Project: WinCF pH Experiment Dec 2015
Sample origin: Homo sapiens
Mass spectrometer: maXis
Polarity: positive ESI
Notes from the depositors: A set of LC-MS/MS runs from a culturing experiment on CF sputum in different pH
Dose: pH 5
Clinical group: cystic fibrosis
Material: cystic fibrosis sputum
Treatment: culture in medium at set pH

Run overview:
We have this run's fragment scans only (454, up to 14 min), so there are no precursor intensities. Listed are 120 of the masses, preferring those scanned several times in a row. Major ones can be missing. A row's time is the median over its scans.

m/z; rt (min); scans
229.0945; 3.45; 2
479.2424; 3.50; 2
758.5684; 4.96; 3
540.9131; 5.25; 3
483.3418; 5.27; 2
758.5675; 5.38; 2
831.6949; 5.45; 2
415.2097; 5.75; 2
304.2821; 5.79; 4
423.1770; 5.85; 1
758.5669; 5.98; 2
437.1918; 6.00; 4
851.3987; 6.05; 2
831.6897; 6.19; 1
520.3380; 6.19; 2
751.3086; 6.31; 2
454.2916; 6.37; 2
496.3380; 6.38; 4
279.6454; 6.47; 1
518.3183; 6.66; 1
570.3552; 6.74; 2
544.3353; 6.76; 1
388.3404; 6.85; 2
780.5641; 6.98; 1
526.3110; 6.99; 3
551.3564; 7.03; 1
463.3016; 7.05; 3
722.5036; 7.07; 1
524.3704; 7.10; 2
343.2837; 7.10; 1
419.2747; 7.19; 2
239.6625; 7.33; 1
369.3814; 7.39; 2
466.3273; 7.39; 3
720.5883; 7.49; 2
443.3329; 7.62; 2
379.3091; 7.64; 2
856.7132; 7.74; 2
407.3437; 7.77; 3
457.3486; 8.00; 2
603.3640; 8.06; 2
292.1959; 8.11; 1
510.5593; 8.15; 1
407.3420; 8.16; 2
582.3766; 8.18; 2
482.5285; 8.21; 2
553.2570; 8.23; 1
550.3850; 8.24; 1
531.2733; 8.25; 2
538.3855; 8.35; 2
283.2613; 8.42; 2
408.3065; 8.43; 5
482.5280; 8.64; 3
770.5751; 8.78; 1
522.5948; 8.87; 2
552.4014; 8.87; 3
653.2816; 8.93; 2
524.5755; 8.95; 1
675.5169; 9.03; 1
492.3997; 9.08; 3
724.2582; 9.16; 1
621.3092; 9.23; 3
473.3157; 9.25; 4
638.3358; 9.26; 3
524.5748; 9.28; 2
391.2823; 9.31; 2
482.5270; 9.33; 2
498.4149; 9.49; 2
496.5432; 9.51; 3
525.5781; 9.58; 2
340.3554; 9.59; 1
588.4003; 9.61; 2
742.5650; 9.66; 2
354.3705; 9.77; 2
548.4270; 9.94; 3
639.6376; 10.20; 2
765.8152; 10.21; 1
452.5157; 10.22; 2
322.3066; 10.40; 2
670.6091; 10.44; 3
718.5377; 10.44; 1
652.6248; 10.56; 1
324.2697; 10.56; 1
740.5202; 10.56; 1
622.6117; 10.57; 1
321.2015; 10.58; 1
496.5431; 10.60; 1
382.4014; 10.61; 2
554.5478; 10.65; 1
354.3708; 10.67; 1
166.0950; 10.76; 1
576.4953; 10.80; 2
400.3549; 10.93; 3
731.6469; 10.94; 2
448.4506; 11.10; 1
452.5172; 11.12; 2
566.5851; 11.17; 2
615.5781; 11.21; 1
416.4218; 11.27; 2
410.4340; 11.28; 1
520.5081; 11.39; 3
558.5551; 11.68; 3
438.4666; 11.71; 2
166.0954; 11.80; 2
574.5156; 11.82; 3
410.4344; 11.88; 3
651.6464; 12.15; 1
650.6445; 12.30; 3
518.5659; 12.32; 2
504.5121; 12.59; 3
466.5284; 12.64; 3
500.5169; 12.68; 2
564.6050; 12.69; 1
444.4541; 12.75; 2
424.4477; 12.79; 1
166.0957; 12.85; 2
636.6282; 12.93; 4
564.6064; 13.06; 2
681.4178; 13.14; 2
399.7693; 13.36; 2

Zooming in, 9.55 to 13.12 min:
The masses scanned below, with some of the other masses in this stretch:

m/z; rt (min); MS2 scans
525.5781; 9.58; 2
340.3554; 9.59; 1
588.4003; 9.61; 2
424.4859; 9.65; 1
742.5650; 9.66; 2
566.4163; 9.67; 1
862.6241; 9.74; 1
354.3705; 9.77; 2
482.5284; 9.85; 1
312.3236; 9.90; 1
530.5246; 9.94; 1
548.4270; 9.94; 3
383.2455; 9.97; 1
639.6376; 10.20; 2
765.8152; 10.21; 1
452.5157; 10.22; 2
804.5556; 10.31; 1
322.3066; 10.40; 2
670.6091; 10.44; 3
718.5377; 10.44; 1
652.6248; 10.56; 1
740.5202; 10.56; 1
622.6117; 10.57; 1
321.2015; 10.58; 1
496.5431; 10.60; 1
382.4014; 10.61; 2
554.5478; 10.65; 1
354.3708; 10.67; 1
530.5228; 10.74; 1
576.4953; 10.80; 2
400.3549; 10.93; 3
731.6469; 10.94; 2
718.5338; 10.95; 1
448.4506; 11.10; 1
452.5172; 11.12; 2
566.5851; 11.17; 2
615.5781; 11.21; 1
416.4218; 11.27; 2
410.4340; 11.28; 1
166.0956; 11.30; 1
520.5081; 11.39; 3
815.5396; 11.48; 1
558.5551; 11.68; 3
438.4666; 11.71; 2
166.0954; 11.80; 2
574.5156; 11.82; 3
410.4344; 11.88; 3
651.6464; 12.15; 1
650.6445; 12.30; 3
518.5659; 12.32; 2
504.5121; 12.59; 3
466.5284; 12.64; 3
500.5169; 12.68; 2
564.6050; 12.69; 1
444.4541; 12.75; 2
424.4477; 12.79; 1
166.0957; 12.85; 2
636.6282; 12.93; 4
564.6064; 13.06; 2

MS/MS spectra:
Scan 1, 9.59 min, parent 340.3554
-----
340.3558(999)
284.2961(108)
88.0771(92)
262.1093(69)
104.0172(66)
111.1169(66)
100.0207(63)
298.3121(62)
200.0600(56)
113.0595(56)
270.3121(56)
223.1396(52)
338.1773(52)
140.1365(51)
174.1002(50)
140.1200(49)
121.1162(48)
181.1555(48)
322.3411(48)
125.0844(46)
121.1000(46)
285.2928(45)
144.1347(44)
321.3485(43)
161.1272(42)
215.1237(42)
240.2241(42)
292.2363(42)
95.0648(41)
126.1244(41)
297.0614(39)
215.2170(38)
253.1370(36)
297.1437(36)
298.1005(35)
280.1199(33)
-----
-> Best ion formula, uncertain: C22H46NO+.

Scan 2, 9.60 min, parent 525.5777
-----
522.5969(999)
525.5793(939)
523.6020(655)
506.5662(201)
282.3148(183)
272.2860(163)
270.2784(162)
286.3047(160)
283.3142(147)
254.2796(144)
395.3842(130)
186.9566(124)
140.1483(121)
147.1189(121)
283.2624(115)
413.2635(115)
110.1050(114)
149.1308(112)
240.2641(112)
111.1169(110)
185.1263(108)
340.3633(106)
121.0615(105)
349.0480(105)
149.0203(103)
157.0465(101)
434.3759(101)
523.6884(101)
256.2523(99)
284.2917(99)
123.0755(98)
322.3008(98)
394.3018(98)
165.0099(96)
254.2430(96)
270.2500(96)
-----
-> Small ions: 111.1169 C8H15+. Formula: undetermined. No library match.

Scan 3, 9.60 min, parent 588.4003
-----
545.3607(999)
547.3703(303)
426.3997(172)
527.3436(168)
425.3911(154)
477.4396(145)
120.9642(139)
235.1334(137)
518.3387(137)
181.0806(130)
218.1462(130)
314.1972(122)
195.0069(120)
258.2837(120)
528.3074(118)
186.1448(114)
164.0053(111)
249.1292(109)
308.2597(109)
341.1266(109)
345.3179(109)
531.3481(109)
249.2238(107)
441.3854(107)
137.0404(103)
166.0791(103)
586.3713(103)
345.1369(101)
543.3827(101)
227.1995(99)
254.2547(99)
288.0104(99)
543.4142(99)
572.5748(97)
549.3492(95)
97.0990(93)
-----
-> Best ion formula, uncertain: C29H60NNaO7P+. Another ion of the same compound would help confirm this.

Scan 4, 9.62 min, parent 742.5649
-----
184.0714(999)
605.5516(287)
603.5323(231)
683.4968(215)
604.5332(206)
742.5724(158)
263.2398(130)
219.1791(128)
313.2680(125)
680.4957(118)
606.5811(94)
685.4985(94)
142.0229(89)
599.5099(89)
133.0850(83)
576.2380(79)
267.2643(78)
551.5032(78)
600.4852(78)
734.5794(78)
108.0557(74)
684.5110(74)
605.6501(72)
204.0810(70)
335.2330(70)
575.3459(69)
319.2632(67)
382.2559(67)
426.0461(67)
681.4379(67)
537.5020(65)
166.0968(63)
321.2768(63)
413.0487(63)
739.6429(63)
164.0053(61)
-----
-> A weak lead: PC O-34:3, C42H80NO7P, [M+H]+. This scan alone may not settle the call. Confidence 0.69.
Assigned peaks: 204.0810 = C15H10N+ | 319.2632 = C21H35O2+ | 321.2768 = C21H37O2+ | 335.2330 = C17H36O4P+ | 551.5032 = C35H67O4+ | 603.5323 = C39H71O4+ | 605.5516 = C39H73O4+ | 606.5811 = C39H76NO3+ | 680.4957 = C39H71NO6P+ | 683.4968 = C39H72O7P+ loss of C3H9N | 742.5724 = C42H81NO7P+ precursor

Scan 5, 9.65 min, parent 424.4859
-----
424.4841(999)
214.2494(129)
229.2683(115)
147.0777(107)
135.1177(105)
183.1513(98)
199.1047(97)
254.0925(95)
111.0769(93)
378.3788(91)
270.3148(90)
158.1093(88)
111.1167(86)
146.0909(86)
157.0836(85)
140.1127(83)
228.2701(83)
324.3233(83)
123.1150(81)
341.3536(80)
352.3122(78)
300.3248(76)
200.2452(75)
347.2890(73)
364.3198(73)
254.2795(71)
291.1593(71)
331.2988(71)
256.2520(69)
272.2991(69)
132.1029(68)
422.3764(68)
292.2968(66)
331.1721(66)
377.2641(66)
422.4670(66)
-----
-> Best ion formula, uncertain: C29H62N+. This scan alone may not settle the call.

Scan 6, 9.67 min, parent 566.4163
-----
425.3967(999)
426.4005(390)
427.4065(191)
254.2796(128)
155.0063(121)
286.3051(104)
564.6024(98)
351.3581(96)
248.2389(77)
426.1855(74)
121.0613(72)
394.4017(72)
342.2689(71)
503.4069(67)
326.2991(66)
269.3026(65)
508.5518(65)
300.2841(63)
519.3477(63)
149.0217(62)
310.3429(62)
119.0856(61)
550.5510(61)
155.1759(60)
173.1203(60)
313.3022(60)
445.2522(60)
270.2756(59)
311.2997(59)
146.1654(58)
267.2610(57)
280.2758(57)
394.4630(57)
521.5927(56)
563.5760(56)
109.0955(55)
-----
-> Lipid: LPE 24:0 (C29H60NO7P, [M+H]+).
Assigned peaks: 119.0856 = C9H11+ | 149.0217 = C8H5O3+ | 394.4017 = C26H52NO+ | 425.3967 = C27H53O3+

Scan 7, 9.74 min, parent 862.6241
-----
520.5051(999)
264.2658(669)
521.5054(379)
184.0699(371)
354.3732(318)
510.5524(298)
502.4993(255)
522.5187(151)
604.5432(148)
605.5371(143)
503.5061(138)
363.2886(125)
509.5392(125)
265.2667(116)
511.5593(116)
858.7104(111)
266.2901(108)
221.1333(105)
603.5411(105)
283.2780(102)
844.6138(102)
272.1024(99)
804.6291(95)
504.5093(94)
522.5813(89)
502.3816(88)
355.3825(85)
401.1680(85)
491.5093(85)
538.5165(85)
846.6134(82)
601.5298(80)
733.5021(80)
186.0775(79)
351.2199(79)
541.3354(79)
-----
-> Mass differences fit H2O to 844.6138. Formula: undetermined. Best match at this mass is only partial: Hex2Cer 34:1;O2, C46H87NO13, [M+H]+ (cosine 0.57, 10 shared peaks).

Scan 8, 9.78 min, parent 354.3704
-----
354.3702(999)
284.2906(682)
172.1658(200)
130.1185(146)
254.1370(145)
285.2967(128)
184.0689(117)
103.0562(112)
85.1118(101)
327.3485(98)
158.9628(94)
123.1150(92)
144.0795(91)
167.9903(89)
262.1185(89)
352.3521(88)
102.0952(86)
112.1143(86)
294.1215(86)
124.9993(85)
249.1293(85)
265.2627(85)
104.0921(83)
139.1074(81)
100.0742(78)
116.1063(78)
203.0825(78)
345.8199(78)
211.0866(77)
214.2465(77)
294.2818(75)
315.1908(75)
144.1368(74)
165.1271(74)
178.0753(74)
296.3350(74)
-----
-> Ion C23H48NO+, likely [M+H]+ of C23H47NO; structure open. Some main peaks are unassigned, so the spectrum may be mixed.

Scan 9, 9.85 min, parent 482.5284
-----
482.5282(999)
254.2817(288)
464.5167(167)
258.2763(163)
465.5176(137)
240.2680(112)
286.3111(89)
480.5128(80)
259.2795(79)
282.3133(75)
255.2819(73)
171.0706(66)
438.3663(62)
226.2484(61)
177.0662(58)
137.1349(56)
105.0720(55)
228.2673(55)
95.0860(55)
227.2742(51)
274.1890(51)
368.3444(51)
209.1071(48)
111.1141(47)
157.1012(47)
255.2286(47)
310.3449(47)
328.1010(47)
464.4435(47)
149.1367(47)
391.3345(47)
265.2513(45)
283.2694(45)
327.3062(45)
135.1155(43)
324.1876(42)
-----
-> The ion is C32H68NO+. This scan alone may not settle the call.

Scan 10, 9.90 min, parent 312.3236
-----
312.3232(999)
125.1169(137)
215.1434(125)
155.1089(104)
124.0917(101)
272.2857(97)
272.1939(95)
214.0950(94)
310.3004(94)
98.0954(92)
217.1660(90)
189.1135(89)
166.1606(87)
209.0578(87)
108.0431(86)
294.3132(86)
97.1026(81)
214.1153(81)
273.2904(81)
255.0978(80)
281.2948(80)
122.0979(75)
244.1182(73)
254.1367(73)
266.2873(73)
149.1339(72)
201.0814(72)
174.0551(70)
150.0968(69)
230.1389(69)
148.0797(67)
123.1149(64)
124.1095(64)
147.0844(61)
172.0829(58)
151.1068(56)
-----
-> Best ion formula, uncertain: C20H42NO+. This scan alone may not settle the call.

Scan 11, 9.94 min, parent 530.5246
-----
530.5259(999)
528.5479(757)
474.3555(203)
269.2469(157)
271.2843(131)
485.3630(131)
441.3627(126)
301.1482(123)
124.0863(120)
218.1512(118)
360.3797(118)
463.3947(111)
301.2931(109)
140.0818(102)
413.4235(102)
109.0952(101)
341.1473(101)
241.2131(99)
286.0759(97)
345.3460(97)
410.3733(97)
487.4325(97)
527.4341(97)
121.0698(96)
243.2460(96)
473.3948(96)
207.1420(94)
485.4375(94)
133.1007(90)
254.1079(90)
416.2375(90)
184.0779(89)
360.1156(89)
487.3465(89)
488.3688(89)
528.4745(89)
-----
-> Best ion formula, uncertain: C36H68NO+. This scan alone may not settle the call. Some main peaks are unassigned, so the spectrum may be mixed.

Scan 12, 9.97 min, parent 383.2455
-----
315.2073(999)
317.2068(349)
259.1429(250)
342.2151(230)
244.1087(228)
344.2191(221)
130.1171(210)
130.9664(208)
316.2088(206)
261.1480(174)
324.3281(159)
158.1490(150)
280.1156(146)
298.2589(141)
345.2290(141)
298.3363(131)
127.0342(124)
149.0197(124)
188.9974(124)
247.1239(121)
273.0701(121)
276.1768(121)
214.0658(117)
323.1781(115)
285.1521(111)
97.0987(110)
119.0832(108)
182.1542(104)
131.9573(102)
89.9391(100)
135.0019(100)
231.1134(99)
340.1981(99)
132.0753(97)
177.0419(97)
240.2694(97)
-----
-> Best ion formula, uncertain: C27H31N2+. This scan alone may not settle the call. Some main peaks are unassigned, so the spectrum may be mixed.

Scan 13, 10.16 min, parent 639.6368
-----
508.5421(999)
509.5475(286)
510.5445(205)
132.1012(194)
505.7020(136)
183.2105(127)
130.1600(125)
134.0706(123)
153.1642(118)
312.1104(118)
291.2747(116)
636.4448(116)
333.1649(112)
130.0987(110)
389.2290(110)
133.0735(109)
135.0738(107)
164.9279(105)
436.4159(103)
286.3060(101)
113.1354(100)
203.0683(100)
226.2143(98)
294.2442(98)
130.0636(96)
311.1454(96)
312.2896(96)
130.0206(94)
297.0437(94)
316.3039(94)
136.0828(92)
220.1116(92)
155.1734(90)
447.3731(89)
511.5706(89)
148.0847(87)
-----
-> Best ion formula, uncertain: C40H83N2O3+. Another ion of the same compound would help confirm this.

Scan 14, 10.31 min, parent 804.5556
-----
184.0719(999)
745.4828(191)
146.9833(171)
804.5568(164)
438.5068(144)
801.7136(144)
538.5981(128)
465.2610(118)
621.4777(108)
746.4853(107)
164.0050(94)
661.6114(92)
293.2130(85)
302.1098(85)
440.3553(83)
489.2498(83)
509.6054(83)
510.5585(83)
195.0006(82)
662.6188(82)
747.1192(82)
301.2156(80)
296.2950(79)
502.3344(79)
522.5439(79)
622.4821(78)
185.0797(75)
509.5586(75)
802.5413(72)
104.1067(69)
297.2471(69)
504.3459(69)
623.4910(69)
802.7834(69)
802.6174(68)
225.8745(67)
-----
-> Mass differences fit C3H9N to 745.4828. Small ions: 104.1067 C5H14NO+. Formula: undetermined. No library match.

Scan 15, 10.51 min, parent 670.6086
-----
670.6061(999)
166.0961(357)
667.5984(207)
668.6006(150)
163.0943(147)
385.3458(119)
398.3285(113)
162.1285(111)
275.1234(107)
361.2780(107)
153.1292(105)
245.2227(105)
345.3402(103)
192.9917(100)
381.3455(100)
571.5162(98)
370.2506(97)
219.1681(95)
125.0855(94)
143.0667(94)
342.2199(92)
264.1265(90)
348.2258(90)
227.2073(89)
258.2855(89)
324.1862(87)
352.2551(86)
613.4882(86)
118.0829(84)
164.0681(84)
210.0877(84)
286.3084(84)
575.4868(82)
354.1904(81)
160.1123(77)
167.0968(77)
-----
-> Best ion formula, uncertain: C42H81NNaO3+. Another ion of the same compound would help confirm this.

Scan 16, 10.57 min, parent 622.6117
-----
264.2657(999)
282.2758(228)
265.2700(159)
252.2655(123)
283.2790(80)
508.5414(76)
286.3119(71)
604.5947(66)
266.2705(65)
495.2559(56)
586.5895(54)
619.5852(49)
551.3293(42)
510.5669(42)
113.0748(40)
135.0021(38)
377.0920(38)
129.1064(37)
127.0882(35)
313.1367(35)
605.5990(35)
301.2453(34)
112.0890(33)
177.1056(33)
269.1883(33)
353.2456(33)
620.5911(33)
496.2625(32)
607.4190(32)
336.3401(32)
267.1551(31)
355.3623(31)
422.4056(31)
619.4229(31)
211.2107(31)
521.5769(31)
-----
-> Cer 18:1;O2/22:0, C40H79NO3, [M+H]+; ceramide by its class-specific fragments.
Assigned peaks: 264.2657 = C18H34N+ | 508.5414 = C34H70NO+ | 586.5895 = C40H76NO+ loss of 2 H2O

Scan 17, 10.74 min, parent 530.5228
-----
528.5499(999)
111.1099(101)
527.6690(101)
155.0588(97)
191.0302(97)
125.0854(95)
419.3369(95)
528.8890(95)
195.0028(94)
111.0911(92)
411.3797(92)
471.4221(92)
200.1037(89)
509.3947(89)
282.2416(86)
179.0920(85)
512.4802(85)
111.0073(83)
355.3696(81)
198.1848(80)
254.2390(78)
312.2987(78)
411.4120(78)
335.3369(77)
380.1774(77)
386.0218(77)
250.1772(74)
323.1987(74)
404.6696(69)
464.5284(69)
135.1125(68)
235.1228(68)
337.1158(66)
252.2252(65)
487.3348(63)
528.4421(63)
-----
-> Small ions: 111.0911 C6H11N2+, 111.0073 C5H3O3+. Formula: undetermined. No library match.

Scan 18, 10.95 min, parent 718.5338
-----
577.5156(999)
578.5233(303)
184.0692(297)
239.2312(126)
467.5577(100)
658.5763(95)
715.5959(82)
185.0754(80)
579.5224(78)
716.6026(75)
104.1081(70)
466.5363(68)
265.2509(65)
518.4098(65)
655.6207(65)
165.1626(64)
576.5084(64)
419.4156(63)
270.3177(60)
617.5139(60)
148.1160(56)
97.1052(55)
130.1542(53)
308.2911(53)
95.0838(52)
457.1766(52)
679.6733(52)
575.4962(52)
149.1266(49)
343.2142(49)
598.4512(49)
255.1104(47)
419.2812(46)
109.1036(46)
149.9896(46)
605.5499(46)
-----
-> The ion is C39H77NO8P+. Confidence 1.00. Likely class: Glycerophospholipids.
Assigned peaks: 165.1626 = C12H21+ | 265.2509 = C18H33O+ | 576.5084 = C33H71NO4P+ | 577.5156 = C37H69O4+ | 578.5233 = C33H73NO4P+ | 617.5139 = C39H69O5+

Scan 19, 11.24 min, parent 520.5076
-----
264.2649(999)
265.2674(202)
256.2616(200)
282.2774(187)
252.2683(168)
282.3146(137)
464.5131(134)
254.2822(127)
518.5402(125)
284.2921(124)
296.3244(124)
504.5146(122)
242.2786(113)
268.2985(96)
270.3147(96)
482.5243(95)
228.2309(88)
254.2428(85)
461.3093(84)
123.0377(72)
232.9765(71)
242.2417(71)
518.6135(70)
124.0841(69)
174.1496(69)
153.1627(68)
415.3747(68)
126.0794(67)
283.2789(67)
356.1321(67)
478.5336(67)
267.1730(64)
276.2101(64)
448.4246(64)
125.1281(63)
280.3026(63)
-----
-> Fragments are those of a ceramide. Mass fits Cer 18:1;O2/16:0, C34H67NO3, as [M+H-H2O]+.
Assigned peaks: 153.1627 = C11H21+ | 228.2309 = C14H30NO+ | 252.2683 = C17H34N+ | 254.2822 = C17H36N+ | 256.2616 = C16H34NO+ | 268.2985 = C18H38N+ | 270.3147 = C18H40N+ | 282.2774 = C18H36NO+ | 282.3146 = C19H40N+ | 284.2921 = C18H38NO+

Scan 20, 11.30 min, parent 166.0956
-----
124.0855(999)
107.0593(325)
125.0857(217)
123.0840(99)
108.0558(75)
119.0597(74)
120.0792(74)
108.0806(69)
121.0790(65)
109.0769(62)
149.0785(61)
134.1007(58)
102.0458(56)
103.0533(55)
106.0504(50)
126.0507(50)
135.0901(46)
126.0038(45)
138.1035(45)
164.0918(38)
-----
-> Ion C8H12N3O+, likely [M+H]+ of C8H11N3O; structure open. Confidence 0.92.
Chance of each structure for C8H11N3O [M+H]+: N-(4,6-dimethylpyrimidin-2-yl)acetamide, CC(=O)Nc1nc(C)cc(C)n1, p=0.18 | something else, p=0.82
Assigned peaks: 107.0593 = C6H7N2+ loss of C2H5NO | 108.0558 = C5H6N3+ loss of C3H6O | 108.0806 = C7H10N+ loss of CH2N2O | 119.0597 = C7H7N2+ loss of CH5NO | 124.0855 = C6H10N3+ loss of C2H2O

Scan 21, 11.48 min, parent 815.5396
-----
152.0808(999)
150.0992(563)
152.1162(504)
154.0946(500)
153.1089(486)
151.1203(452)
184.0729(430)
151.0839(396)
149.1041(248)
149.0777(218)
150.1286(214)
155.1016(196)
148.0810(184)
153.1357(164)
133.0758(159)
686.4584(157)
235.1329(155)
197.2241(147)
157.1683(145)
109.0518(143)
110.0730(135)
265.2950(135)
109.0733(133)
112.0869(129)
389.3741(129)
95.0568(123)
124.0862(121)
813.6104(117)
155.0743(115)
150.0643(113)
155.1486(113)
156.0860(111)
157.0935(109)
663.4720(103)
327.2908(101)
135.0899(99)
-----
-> Small ions: 157.1683 C9H21N2+, 152.0808 C7H10N3O+. Formula: undetermined. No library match.

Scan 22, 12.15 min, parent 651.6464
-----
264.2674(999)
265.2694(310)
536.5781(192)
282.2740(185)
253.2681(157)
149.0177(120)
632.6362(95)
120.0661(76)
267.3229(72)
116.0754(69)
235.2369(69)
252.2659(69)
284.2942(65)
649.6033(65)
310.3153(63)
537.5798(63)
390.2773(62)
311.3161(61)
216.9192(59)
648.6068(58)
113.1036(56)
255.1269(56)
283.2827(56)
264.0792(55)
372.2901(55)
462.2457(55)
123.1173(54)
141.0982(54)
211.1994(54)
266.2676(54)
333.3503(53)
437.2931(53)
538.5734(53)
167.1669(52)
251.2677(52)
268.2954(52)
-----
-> A weak lead: Cer 42:1;O2, C42H83NO3, [M+H]+. The selected precursor is its M+1 isotope peak. Confidence 0.53.

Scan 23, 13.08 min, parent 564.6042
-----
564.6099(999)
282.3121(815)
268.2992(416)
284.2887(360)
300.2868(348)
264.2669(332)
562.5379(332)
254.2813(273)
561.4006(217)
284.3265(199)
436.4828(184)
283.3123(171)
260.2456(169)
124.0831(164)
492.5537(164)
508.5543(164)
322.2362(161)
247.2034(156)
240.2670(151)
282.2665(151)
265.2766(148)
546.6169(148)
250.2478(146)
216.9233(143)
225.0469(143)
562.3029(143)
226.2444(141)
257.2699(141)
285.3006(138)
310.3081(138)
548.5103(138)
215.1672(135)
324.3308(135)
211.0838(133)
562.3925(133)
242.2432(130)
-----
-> Best ion formula, uncertain: C38H78NO+.

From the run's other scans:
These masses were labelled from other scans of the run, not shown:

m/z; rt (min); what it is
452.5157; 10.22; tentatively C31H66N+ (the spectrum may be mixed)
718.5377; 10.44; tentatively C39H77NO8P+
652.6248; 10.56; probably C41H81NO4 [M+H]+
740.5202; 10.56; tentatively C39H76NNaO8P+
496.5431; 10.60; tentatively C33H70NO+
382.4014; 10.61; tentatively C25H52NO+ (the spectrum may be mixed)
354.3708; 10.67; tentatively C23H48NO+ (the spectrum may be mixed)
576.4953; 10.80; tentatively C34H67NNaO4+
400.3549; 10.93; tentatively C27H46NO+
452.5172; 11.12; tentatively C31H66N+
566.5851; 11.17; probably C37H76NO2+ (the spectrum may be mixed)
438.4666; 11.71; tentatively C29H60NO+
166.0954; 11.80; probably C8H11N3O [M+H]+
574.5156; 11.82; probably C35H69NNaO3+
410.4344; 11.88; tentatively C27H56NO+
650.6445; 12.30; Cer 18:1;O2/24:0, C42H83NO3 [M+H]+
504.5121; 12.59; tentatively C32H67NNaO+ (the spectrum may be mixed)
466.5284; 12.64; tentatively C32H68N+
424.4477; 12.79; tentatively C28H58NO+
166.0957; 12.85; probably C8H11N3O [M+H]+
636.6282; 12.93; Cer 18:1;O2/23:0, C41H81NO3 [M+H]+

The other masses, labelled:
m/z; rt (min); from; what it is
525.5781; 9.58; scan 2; unknown
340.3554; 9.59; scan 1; tentatively C22H46NO+
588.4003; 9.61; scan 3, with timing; probably [M+Na]+ of the molecule that gives 566.4163 (LPE 24:0)
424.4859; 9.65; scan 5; tentatively C29H62N+
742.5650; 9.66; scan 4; tentatively PC O-34:3, C42H80NO7P [M+H]+
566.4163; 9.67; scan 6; LPE 24:0, C29H60NO7P [M+H]+
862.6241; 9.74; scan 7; unknown
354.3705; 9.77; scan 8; probably C23H47NO [M+H]+ (the spectrum may be mixed)
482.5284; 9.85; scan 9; probably C32H68NO+
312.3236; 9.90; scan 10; tentatively C20H42NO+
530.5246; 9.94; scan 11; tentatively C36H68NO+ (the spectrum may be mixed)
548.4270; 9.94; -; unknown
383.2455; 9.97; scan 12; tentatively C27H31N2+ (the spectrum may be mixed)
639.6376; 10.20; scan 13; tentatively C40H83N2O3+
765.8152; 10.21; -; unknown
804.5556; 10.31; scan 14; unknown
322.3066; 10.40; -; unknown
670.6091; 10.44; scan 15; tentatively C42H81NNaO3+
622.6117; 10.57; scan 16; Cer 18:1;O2/22:0, C40H79NO3 [M+H]+
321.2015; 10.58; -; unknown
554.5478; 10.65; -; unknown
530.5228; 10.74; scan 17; unknown
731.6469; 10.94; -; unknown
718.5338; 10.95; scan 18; C39H77NO8P+
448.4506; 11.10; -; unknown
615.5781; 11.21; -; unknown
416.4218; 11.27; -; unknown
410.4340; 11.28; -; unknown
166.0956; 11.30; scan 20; probably C8H11N3O [M+H]+
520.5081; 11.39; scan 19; Cer 18:1;O2/16:0, C34H67NO3 [M+H-H2O]+
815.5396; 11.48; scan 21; unknown
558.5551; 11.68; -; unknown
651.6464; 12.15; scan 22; perhaps an isotope peak of C42H84NO3+
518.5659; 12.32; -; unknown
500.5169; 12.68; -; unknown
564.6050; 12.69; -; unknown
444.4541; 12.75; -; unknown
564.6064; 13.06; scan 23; tentatively C38H78NO+

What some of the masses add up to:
- At 9.67 min, 2 masses probably come from one molecule, LPE 24:0 (C29H60NO7P): 566.4163 [M+H]+ and 588.4003 [M+Na]+.